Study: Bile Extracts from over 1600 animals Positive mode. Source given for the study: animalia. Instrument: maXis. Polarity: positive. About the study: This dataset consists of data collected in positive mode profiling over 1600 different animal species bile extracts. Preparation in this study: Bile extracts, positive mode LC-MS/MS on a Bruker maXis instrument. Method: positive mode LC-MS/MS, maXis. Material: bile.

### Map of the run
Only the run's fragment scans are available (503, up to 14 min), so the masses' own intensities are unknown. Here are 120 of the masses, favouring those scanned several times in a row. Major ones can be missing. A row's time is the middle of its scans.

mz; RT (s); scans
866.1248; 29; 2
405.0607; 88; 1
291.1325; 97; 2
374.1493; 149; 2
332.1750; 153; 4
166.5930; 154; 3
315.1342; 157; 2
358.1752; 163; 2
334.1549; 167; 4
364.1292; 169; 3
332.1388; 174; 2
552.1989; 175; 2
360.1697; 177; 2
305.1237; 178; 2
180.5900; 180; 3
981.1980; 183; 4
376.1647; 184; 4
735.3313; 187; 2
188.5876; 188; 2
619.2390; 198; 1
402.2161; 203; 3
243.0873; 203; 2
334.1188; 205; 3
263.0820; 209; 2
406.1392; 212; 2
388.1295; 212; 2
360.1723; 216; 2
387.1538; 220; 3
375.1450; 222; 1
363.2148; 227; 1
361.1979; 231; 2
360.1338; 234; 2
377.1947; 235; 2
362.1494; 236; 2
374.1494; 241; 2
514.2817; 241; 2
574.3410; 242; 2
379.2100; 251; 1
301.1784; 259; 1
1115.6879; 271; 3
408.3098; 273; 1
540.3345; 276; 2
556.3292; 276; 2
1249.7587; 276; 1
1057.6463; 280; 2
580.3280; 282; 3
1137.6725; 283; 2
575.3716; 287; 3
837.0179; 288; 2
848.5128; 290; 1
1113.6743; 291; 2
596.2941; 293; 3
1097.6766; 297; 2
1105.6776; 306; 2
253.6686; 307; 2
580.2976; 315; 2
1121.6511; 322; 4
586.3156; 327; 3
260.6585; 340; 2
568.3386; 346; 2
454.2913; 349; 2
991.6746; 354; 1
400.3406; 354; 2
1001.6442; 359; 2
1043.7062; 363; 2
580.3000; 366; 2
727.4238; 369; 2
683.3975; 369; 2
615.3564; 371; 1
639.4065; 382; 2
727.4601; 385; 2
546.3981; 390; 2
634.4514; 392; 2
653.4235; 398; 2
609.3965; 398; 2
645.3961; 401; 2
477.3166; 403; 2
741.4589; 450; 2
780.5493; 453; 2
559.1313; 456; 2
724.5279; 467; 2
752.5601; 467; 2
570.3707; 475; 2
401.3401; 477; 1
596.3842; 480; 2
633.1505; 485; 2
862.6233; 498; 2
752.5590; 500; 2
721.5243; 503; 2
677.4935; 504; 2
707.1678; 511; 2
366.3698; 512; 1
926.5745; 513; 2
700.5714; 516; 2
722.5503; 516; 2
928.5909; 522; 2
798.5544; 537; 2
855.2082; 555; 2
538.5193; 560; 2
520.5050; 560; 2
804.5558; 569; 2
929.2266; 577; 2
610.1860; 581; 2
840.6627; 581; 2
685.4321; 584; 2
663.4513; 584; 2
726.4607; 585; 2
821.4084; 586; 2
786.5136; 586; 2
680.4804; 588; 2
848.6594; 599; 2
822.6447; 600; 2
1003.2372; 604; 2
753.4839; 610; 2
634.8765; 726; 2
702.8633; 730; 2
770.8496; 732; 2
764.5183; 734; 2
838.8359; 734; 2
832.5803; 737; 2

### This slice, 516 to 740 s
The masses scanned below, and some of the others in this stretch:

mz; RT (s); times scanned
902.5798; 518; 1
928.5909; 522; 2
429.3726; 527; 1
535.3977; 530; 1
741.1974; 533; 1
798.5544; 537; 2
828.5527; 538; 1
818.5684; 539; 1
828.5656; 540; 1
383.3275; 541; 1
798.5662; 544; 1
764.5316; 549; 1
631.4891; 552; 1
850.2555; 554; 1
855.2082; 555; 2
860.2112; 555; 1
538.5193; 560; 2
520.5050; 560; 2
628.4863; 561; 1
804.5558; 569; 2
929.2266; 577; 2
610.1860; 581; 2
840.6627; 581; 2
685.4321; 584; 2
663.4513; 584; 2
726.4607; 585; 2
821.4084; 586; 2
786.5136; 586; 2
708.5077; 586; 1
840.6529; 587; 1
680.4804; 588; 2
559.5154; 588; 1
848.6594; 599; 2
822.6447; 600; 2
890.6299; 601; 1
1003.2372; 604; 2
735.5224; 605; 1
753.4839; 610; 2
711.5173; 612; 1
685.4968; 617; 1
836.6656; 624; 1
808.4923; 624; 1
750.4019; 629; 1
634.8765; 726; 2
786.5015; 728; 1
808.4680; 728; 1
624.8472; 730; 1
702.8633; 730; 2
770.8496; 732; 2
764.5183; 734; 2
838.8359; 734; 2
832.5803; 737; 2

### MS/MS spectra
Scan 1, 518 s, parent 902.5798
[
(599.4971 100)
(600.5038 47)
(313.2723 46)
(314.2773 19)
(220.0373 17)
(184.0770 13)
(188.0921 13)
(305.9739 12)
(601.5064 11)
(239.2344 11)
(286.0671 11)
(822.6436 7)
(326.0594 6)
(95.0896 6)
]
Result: [M+H]+ of C47H84NO13P; a weak lead is CCCCCC=CCC=CCC=CCC=CCCCC(=O)OC(COC(=O)CCCCCCCCCCCCCCC)COP(=O)(O)OCCNCC1(O)OCC(O)C(O)C1O or something close to it. Class: Glycerophospholipids.
Peak assignments:
  m/z 184.0770 C12H10NO+
  m/z 188.0921 C8H14NO4+
  m/z 220.0373 C7H11NO5P+
  m/z 313.2723 C19H37O3+

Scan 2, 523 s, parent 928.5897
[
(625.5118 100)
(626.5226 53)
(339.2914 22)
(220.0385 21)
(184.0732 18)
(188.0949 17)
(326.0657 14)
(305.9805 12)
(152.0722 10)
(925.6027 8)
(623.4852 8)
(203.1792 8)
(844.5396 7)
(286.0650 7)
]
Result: Best ion formula, uncertain: C49H87NO13P+. Class: Glycerophospholipids.
Peak assignments:
  m/z 184.0732 C5H15NO4P+
  m/z 203.1792 C15H23+
  m/z 623.4852 C37H67O7+
  m/z 844.5396 C44H79NO12P+ (loss of C5H8O)

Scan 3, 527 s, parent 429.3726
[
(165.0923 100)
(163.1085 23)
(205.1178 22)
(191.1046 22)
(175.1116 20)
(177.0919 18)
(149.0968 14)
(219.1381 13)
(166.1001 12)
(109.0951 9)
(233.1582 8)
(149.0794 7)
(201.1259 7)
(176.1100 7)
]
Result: Ion formula C29H49O2+; adduct and structure open. A better scan would help confirm this.

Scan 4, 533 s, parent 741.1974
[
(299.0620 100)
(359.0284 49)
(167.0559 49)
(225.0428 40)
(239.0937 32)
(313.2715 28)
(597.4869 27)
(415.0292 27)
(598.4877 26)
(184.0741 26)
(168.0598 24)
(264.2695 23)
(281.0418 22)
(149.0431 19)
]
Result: Likely siloxane background ion. A better scan would help confirm this.

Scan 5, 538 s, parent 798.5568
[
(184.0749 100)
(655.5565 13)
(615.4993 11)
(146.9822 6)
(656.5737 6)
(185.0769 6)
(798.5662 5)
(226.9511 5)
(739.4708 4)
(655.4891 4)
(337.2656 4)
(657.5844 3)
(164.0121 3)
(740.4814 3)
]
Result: Tentatively the lipid PC 36:4;O (C44H80NO9P, [M+H]+).
Peak assignments:
  m/z 184.0749 C12H10NO+
  m/z 615.4993 C39H67O5+
  m/z 798.5662 C44H81NO9P+ precursor

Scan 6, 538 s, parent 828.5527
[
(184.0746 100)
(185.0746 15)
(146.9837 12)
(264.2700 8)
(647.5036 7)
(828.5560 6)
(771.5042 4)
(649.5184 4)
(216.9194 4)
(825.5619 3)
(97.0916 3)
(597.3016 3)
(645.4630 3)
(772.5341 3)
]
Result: Likely the lipid PC 40:9 (C48H78NO8P, [M+H]+).
Peak assignments:
  m/z 146.9837 C4H4O4P+
  m/z 264.2700 C18H34N+
  m/z 828.5560 C48H79NO8P+ precursor

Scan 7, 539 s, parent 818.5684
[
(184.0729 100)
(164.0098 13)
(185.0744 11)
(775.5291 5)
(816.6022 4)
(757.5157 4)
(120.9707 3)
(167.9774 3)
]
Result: Ion C47H81NO8P+, likely [M+H]+ of C47H80NO8P; structure open. Class: Glycerophospholipids.
Peak assignments:
  m/z 164.0098 C4H7NO4P+
  m/z 184.0729 C5H15NO4P+
  m/z 775.5291 C45H76O8P+ (loss of C2H5N)

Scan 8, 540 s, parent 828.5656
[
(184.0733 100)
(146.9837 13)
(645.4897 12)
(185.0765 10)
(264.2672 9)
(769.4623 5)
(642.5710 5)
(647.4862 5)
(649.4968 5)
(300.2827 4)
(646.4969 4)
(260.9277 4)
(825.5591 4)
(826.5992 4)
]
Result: Best ion formula, uncertain: C45H83NO10P+.
Peak assignments:
  m/z 146.9837 C4H4O4P+
  m/z 184.0733 C5H15NO4P+
  m/z 264.2672 C18H34N+
  m/z 646.4969 C39H69NO4P+
  m/z 647.4862 C39H67O7+
  m/z 649.4968 C39H70O5P+

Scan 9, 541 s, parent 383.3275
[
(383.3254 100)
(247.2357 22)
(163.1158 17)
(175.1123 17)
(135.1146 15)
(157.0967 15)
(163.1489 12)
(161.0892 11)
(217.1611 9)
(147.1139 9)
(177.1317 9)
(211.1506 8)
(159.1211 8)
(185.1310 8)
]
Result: By mass alone: 163.1489 C12H19+.

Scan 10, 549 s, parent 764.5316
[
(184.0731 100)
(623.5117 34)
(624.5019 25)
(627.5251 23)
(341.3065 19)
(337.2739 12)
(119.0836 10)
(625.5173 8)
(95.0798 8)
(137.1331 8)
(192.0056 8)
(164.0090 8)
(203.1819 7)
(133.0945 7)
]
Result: Mass differences fit C2H8NO4P to 623.5117. By mass alone: 137.1331 C10H17+.

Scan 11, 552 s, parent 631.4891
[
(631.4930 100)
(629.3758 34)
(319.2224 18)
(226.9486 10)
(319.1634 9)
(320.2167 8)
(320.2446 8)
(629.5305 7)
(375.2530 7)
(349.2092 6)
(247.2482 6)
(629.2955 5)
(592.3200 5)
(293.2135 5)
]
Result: Best ion formula, uncertain: C37H68NaO6+. A better scan would help confirm this.

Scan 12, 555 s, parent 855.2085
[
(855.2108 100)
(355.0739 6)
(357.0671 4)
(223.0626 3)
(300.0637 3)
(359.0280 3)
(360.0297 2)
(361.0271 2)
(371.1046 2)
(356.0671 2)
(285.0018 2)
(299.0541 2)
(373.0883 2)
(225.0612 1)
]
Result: Best ion formula, uncertain: C42H40NaO18+.
Peak assignments:
  m/z 225.0612 C7H13O8+
  m/z 300.0637 C16H12O6+•
  m/z 360.0297 C11H13NaO12+•
  m/z 855.2108 C42H40NaO18+ precursor

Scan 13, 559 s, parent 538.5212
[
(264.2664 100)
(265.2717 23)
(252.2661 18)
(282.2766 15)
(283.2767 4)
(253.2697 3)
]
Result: Ion formula C34H68NO3+; adduct and structure open. A better scan would help confirm this.

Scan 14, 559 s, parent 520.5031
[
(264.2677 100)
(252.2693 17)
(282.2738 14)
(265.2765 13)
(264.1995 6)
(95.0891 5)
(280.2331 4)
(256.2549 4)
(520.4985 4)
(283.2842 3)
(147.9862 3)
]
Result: Likely the lipid Cer 34:1;O2 (C34H67NO3, [M+H-H2O]+).
Peak assignments:
  m/z 252.2693 C17H34N+
  m/z 264.2677 C18H34N+

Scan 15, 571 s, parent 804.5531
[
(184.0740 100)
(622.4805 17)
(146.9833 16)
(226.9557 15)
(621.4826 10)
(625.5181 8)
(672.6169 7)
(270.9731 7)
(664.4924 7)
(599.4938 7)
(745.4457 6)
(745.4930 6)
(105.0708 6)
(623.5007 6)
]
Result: Ion C46H79NO8P+, likely [M+H]+ of C46H78NO8P; structure open. Class: Glycerophospholipids.
Peak assignments:
  m/z 105.0708 C8H9+
  m/z 146.9833 C4H4O4P+
  m/z 184.0740 C5H15NO4P+

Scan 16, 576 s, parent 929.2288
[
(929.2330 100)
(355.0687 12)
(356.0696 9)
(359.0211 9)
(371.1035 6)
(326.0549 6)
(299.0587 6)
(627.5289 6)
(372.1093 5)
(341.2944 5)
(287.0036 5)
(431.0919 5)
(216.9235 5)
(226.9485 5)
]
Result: Likely siloxane background ion. A better scan would help confirm this.

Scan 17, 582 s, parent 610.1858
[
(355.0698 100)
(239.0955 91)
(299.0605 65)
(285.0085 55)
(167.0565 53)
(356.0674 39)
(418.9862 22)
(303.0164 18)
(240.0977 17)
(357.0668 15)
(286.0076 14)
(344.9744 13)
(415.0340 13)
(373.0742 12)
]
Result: Likely siloxane background ion. A better scan would help confirm this.

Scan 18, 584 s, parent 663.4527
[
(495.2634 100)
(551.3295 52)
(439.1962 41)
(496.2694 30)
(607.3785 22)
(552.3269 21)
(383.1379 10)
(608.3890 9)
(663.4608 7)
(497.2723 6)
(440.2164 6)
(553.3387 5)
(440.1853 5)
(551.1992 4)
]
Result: Ion C42H64O4P+, likely [M+H]+ of C42H63O4P; structure open. A better scan would help confirm this.
Peak assignments:
  m/z 383.1379 C22H24O4P+
  m/z 495.2634 C30H40O4P+
  m/z 551.3295 C34H48O4P+
  m/z 663.4608 C42H64O4P+ precursor
Chance of each structure for C42H63O4P [M+H]+:
  0.38 Tris(2,4-di-tert-butylphenyl)phosphate, CC(C)(C)c1ccc(OP(=O)(Oc2ccc(C(C)(C)C)cc2C(C)(C)C)Oc2ccc(C(C)(C)C)cc2C(C)(C)C)c(C(C)(C)C)c1
  0.62 none of these

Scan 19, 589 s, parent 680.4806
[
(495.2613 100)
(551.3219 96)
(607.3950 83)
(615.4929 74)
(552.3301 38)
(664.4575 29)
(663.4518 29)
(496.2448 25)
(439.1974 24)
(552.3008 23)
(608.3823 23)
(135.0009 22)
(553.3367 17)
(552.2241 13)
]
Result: Elutes with scan 18, and together they fit one molecule, C42H63O4P, as [M+H]+ there and [M+NH4]+ here. So this ion is probably C42H67NO4P+.

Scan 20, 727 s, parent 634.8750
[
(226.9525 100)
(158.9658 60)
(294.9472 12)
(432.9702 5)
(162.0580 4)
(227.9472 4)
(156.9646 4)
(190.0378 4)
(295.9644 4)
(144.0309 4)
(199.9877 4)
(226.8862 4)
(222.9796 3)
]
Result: Likely salt cluster ion.

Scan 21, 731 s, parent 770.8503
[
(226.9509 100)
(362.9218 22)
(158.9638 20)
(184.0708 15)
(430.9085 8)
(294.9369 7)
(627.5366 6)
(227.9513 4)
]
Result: Likely salt cluster ion. A better scan would help confirm this.

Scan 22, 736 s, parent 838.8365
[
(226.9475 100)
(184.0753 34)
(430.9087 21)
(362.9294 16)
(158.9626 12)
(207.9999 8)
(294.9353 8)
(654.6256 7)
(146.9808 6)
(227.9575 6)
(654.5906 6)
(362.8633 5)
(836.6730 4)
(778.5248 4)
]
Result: Likely salt cluster ion.

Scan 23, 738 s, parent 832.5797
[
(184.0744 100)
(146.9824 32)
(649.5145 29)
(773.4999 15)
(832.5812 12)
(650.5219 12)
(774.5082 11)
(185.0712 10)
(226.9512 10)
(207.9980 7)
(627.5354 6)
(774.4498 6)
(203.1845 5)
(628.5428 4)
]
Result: Best ion formula, uncertain: C46H84NNaO8P+. Class: Glycerophospholipids.
Peak assignments:
  m/z 146.9824 C2H5NaO4P+
  m/z 207.9980 C3H8NNaO6P+
  m/z 650.5219 C37H74NNaO4P+
  m/z 774.5082 C42H74NNaO8P+ (loss of C4H10)
  m/z 832.5812 C46H84NNaO8P+ precursor

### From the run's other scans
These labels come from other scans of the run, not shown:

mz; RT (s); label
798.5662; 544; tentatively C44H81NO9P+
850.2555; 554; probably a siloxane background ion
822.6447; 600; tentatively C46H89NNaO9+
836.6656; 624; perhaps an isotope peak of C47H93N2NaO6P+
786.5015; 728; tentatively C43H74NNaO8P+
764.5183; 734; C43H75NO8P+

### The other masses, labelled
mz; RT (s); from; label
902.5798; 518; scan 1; tentatively CCCCCC=CCC=CCC=CCC=CCCCC(=O)OC(COC(=O)CCCCCCCCCCCCCCC)COP(=O)(O)OCCNCC1(O)OCC(O)C(O)C1O or an isomer, C47H84NO13P [M+H]+
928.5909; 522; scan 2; tentatively C49H87NO13P+
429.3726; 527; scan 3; probably C29H49O2+
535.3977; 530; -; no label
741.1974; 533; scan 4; probably a siloxane background ion
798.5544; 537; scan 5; tentatively PC 36:4;O, C44H80NO9P [M+H]+
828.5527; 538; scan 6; likely PC 40:9, C48H78NO8P [M+H]+
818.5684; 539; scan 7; probably C47H80NO8P [M+H]+
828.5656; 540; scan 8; tentatively C45H83NO10P+
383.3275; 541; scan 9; no label
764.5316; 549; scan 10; no label
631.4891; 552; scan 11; tentatively C37H68NaO6+
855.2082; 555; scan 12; tentatively C42H40NaO18+
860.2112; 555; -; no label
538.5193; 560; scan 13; probably C34H68NO3+
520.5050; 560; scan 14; likely Cer 34:1;O2, C34H67NO3 [M+H-H2O]+
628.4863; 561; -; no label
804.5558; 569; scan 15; probably C46H78NO8P [M+H]+
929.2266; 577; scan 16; probably a siloxane background ion
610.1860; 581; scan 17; probably a siloxane background ion
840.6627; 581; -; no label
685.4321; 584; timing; probably [M+Na]+ of the molecule that gives 663.4513 (C42H63O4P)
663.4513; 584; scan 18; probably C42H63O4P [M+H]+
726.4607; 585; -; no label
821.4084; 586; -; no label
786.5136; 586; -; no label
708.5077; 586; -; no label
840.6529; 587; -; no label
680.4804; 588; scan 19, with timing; probably [M+NH4]+ of the molecule that gives 663.4513 (C42H63O4P)
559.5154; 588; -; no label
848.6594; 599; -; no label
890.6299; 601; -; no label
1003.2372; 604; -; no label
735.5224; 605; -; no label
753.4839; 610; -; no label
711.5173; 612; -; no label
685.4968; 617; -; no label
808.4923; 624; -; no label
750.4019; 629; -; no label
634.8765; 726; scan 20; probably a salt cluster ion
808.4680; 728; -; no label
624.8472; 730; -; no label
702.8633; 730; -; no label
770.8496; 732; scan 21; probably a salt cluster ion
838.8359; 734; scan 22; probably a salt cluster ion
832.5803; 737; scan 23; tentatively C46H84NNaO8P+

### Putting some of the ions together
- At 584 s, 3 masses probably come from one molecule, C42H63O4P: 663.4513 [M+H]+, 685.4321 [M+Na]+ and 680.4804 [M+NH4]+.